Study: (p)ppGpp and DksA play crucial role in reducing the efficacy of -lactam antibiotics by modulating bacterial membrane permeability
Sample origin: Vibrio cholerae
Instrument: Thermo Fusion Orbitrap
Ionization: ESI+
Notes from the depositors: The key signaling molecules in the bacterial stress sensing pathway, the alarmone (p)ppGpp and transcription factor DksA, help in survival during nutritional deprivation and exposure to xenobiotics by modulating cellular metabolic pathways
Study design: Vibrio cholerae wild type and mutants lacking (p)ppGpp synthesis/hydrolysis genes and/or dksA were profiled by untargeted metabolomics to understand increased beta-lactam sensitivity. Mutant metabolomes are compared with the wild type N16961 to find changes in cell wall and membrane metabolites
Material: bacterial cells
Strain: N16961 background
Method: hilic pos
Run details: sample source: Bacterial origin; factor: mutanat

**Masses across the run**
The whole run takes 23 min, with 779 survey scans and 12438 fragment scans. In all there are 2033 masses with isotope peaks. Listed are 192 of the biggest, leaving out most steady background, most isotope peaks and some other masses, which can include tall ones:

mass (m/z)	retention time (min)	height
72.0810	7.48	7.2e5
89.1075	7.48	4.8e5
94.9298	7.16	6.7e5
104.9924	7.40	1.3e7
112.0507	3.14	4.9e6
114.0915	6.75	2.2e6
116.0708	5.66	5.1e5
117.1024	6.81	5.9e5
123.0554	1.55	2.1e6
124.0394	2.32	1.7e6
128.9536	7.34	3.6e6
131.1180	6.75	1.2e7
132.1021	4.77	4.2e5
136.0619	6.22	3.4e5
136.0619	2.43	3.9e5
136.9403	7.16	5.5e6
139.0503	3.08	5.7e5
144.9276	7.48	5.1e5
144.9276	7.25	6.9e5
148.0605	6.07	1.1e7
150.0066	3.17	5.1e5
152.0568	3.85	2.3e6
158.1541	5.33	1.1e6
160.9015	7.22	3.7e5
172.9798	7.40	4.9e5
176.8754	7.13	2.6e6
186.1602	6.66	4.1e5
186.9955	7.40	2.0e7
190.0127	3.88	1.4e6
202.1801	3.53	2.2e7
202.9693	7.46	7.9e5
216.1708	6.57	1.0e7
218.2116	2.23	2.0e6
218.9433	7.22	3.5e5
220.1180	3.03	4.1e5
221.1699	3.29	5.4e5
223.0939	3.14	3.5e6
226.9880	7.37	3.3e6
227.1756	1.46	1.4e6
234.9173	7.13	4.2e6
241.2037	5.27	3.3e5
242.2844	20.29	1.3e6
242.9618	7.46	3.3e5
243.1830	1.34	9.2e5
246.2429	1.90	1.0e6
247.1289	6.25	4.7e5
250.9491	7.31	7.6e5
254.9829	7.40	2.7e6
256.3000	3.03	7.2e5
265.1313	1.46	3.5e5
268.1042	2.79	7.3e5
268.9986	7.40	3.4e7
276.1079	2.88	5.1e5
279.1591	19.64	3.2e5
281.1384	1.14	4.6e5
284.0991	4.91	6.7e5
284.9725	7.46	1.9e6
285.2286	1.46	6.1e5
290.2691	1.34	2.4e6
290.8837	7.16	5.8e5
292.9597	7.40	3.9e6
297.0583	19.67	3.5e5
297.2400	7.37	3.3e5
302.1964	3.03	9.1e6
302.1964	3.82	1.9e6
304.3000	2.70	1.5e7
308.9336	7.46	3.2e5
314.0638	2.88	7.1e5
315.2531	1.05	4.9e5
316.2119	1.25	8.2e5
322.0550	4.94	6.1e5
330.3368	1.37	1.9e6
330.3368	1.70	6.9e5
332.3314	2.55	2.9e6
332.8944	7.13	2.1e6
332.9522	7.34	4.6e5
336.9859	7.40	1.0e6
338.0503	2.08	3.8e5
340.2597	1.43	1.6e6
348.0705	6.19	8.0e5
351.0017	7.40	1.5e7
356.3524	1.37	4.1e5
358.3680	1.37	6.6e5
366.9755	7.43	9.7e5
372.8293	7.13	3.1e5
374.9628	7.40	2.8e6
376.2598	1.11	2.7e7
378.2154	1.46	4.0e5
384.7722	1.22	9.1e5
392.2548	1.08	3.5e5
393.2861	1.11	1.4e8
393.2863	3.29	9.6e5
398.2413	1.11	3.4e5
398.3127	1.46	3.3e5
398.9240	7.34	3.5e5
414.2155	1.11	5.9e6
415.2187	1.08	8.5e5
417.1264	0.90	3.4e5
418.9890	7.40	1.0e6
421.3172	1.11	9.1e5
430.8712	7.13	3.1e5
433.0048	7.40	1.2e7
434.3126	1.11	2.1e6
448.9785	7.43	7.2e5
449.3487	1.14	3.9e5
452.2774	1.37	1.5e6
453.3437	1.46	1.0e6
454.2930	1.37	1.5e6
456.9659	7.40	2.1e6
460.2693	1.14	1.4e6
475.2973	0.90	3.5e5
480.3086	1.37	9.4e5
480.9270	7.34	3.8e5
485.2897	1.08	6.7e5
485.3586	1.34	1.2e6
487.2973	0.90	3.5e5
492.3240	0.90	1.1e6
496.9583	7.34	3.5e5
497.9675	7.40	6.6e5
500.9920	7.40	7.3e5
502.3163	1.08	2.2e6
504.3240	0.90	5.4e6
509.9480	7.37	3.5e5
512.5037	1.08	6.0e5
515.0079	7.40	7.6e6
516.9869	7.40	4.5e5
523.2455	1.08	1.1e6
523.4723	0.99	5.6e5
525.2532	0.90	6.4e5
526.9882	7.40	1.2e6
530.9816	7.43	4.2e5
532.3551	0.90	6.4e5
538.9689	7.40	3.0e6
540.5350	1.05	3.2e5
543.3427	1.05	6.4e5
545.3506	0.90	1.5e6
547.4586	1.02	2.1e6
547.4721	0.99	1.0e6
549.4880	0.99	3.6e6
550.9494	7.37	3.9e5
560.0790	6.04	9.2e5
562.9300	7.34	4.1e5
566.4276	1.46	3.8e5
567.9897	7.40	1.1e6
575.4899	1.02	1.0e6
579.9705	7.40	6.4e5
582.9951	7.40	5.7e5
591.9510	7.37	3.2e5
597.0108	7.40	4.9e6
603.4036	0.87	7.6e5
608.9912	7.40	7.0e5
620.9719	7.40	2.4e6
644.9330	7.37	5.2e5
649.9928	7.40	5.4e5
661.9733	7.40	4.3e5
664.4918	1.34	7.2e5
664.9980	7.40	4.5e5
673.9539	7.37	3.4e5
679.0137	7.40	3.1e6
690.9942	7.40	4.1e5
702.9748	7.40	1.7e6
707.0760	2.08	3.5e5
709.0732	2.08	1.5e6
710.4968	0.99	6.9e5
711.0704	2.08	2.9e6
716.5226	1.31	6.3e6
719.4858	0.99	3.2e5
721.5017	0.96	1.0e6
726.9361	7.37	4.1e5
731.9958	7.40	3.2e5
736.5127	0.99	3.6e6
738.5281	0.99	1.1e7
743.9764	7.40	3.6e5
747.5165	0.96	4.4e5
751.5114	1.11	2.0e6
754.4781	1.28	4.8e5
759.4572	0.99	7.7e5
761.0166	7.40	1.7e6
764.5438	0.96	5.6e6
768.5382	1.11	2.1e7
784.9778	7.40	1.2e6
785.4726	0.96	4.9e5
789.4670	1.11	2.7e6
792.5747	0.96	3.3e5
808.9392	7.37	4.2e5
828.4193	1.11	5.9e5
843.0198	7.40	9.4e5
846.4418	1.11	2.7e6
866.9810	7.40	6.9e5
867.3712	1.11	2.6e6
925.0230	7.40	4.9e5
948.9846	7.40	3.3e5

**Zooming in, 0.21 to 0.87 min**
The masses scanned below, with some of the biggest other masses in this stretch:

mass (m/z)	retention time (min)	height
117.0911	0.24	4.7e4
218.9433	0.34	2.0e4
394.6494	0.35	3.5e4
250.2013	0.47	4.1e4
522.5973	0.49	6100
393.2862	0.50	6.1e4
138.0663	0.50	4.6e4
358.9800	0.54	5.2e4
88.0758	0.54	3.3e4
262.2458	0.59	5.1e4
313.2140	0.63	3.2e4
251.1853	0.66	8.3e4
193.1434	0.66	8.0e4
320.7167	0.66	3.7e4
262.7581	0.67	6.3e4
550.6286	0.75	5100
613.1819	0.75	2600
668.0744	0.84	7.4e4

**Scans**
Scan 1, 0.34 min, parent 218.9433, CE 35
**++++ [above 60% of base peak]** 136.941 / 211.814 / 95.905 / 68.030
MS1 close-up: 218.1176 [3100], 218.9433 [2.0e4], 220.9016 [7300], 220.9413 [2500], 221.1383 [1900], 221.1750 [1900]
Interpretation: Reads as inorganic or metal-containing ion.

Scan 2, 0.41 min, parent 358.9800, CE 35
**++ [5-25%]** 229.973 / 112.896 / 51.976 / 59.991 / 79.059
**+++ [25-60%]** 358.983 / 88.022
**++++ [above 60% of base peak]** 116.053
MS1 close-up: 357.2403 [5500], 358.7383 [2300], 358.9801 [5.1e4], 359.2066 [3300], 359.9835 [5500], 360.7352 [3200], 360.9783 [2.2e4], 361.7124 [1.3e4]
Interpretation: Likely aluminium adduct ion: AlC15H8O7S+.

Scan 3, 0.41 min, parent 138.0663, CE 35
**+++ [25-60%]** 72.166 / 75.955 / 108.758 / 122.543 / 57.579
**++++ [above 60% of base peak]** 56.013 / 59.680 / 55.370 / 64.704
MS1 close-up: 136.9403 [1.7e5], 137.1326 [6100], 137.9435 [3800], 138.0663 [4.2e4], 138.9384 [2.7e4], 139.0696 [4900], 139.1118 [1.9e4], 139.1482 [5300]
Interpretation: Ion formula C6H8N3O+; adduct and structure open. This scan alone may not settle the call. Some main peaks are unassigned, so the spectrum may be mixed.

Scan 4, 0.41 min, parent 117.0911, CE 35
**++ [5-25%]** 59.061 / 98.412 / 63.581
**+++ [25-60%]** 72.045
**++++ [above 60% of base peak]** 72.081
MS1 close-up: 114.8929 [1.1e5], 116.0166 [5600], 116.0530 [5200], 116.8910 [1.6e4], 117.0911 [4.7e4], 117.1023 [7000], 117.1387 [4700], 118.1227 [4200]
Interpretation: Ion formula probably C6H13O2+. May be an in-source fragment. Some main peaks are unassigned, so the spectrum may be mixed.

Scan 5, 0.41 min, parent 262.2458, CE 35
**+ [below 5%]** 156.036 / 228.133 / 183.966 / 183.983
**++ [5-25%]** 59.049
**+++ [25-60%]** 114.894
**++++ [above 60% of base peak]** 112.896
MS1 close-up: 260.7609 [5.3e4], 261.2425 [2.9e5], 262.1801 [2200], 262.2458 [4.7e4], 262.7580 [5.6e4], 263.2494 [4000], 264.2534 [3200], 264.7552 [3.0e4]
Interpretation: Ion formula C15H33O3+; adduct and structure open. What was isolated is the M+1 isotope of that ion. The spectrum may be mixed.

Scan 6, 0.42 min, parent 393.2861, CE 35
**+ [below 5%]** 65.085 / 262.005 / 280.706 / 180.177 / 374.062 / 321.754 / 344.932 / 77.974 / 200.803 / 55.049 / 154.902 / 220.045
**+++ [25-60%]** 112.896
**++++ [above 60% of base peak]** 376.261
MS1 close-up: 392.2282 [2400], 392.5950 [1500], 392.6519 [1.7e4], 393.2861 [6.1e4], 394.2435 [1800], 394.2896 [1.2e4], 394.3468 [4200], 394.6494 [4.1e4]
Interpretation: Ion formula C21H37N4O3+; adduct and structure open. This scan alone may not settle the call.
Assigned peaks:
376.261 = C21H34N3O3+ (NH3 lost)

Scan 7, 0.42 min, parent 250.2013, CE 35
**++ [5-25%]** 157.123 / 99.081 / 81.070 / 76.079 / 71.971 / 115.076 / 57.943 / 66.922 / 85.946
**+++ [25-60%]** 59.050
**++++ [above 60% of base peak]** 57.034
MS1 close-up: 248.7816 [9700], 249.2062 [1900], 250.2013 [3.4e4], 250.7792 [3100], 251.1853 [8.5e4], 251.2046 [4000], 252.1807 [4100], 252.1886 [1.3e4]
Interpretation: Ion formula probably C12H28NO4+.
Assigned peaks:
57.034 = C3H5O+
59.050 = C3H7O+
81.070 = C6H9+
99.081 = C6H11O+
115.076 = C6H11O2+
157.123 = C9H17O2+
Ranked candidates for C12H24O4 [M+NH4]+:
C=CCOCC(C)OCC(C)OCC(C)O 0.31
2-[2-(2-prop-2-enoxypropoxy)propoxy]propan-1-ol, C=CCOC(C)COC(C)COC(C)CO 0.05
not listed 0.64

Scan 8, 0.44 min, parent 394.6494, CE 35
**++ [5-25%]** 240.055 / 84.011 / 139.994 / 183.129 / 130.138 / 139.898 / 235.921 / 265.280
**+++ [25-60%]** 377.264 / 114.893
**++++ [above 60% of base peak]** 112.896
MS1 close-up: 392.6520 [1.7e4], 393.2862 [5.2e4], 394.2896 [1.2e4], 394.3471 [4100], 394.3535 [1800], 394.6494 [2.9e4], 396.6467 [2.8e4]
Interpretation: Reads as inorganic or metal-containing ion. This scan alone may not settle the call.

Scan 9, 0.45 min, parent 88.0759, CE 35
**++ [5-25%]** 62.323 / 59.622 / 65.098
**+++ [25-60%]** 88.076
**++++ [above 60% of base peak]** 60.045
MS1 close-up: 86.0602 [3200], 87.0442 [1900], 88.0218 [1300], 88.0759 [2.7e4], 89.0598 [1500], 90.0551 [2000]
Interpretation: C4H10NO+; most likely C4H9NO as [M+H]+. No structure assigned.
Assigned peaks:
60.045 = C2H6NO+ (C2H4 lost)
88.076 = C4H10NO+ precursor
Ranked candidates for C4H9NO [M+H]+:
N-ethylacetamide, CCNC(C)=O 0.15
Butyramide, CCCC(N)=O 0.09
1-ethoxyethenamine, C=C(N)OCC 0.05
not listed 0.71

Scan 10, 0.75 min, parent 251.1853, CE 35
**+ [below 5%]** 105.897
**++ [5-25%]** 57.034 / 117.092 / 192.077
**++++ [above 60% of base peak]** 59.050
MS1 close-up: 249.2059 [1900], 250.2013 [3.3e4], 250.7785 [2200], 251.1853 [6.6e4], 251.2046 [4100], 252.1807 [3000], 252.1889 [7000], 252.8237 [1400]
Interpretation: Tentatively Tetrapropylene glycol, CC(O)COC(C)COC(C)COC(C)CO (C12H26O5, [M+H]+).
Assigned peaks:
57.034 = C3H5O+
59.050 = C3H7O+
117.092 = C6H13O2+
Ranked candidates for C12H26O5 [M+H]+:
Tetrapropylene glycol, CC(O)COC(C)COC(C)COC(C)CO 0.53
CC(O)COC(C)COCC(C)OCC(C)O 0.06
1-[2-[2-(2-hydroxypropoxy)propoxy]propoxy]propan-2-ol, CC(O)COCC(C)OCC(C)OCC(C)O 0.05
CC(O)COCC(C)OC(C)COCC(C)O 0.05
3-[3-[3-(3-hydroxypropoxy)propoxy]propoxy]propan-1-ol, OCCCOCCCOCCCOCCCO 0.05
not listed 0.26

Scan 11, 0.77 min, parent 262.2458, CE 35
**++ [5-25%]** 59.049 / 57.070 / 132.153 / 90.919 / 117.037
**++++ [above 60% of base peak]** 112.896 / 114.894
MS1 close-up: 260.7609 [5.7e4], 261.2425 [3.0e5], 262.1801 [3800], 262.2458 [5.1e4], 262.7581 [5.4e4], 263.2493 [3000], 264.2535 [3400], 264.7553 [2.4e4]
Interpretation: Ion formula C15H33O3+; adduct and structure open. What was isolated is the M+1 isotope of that ion. The spectrum may be mixed.

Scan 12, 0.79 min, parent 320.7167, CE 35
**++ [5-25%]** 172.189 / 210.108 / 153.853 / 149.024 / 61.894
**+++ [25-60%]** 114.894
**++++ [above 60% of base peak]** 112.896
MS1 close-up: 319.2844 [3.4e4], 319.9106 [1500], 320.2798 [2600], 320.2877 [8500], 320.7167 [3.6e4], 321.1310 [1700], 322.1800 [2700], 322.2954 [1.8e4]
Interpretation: Reads as inorganic or metal-containing ion. This scan alone may not settle the call.

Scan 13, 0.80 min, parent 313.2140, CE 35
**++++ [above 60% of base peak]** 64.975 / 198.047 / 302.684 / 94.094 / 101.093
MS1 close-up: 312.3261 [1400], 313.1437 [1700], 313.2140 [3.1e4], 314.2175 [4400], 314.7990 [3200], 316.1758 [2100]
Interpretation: Ion formula C16H34KO3+; adduct and structure open. This ion alone may not settle the call. Some main peaks are unassigned, so the spectrum may be mixed.

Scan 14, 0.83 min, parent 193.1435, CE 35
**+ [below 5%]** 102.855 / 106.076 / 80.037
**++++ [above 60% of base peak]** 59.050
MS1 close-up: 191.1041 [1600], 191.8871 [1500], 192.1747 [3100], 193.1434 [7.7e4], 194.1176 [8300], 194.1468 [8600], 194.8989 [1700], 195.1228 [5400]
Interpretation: C9H21O4+; most likely C9H20O4 as [M+H]+. No structure assigned.
Assigned peaks:
59.050 = C3H7O+

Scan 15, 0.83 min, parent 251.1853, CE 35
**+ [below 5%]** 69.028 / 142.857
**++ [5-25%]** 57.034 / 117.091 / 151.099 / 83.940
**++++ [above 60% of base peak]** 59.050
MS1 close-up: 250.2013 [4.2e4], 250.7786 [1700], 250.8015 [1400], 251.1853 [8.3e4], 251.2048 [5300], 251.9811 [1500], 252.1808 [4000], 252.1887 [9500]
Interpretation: [M+H]+ of C12H26O5; a weak lead is Tetrapropylene glycol, CC(O)COC(C)COC(C)COC(C)CO or something close to it.
Assigned peaks:
57.034 = C3H5O+
59.050 = C3H7O+
117.091 = C6H13O2+
Ranked candidates for C12H26O5 [M+H]+:
Tetrapropylene glycol, CC(O)COC(C)COC(C)COC(C)CO 0.32
CC(O)COCC(C)OC(C)COCC(C)O 0.07
1-[2-[2-(2-hydroxypropoxy)propoxy]propoxy]propan-2-ol, CC(O)COCC(C)OCC(C)OCC(C)O 0.06
3-[3-[3-(3-hydroxypropoxy)propoxy]propoxy]propan-1-ol, OCCCOCCCOCCCOCCCO 0.04
not listed 0.51

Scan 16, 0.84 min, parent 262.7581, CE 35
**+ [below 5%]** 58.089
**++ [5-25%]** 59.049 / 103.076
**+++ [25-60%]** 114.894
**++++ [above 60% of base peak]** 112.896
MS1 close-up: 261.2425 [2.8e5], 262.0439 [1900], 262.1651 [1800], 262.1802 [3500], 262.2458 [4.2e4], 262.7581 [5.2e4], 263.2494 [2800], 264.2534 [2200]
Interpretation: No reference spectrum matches. Formula: undetermined. The spectrum may be mixed.

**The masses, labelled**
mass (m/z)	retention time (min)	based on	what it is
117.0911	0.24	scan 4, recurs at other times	tentatively C6H13O2+ (the spectrum may be mixed) (perhaps background, or a peak's tail)
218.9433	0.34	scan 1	probably an inorganic or metal-containing ion
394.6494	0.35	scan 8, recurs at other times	probably an inorganic or metal-containing ion (perhaps background, or a peak's tail)
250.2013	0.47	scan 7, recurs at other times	tentatively C12H28NO4+ (perhaps background, or a peak's tail)
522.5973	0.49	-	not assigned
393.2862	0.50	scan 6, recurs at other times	probably C21H37N4O3+ (perhaps background, or a peak's tail)
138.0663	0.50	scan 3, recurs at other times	probably C6H8N3O+ (the spectrum may be mixed) (perhaps background, or a peak's tail)
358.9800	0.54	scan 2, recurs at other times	probably an aluminium adduct ion (perhaps background, or a peak's tail)
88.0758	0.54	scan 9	probably C4H9NO [M+H]+
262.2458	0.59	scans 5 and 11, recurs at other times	perhaps an isotope peak of C15H33O3+ (perhaps background, or a peak's tail)
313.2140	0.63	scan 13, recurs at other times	probably C16H34KO3+ (the spectrum may be mixed) (perhaps background, or a peak's tail)
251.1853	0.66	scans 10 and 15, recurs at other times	tentatively Tetrapropylene glycol, C12H26O5 [M+H]+, usually a lab contaminant (perhaps background, or a peak's tail)
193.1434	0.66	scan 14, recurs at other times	probably C9H20O4 [M+H]+ (perhaps background, or a peak's tail)
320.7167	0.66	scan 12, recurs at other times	probably an inorganic or metal-containing ion (perhaps background, or a peak's tail)
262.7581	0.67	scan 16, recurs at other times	not assigned (perhaps background, or a peak's tail)
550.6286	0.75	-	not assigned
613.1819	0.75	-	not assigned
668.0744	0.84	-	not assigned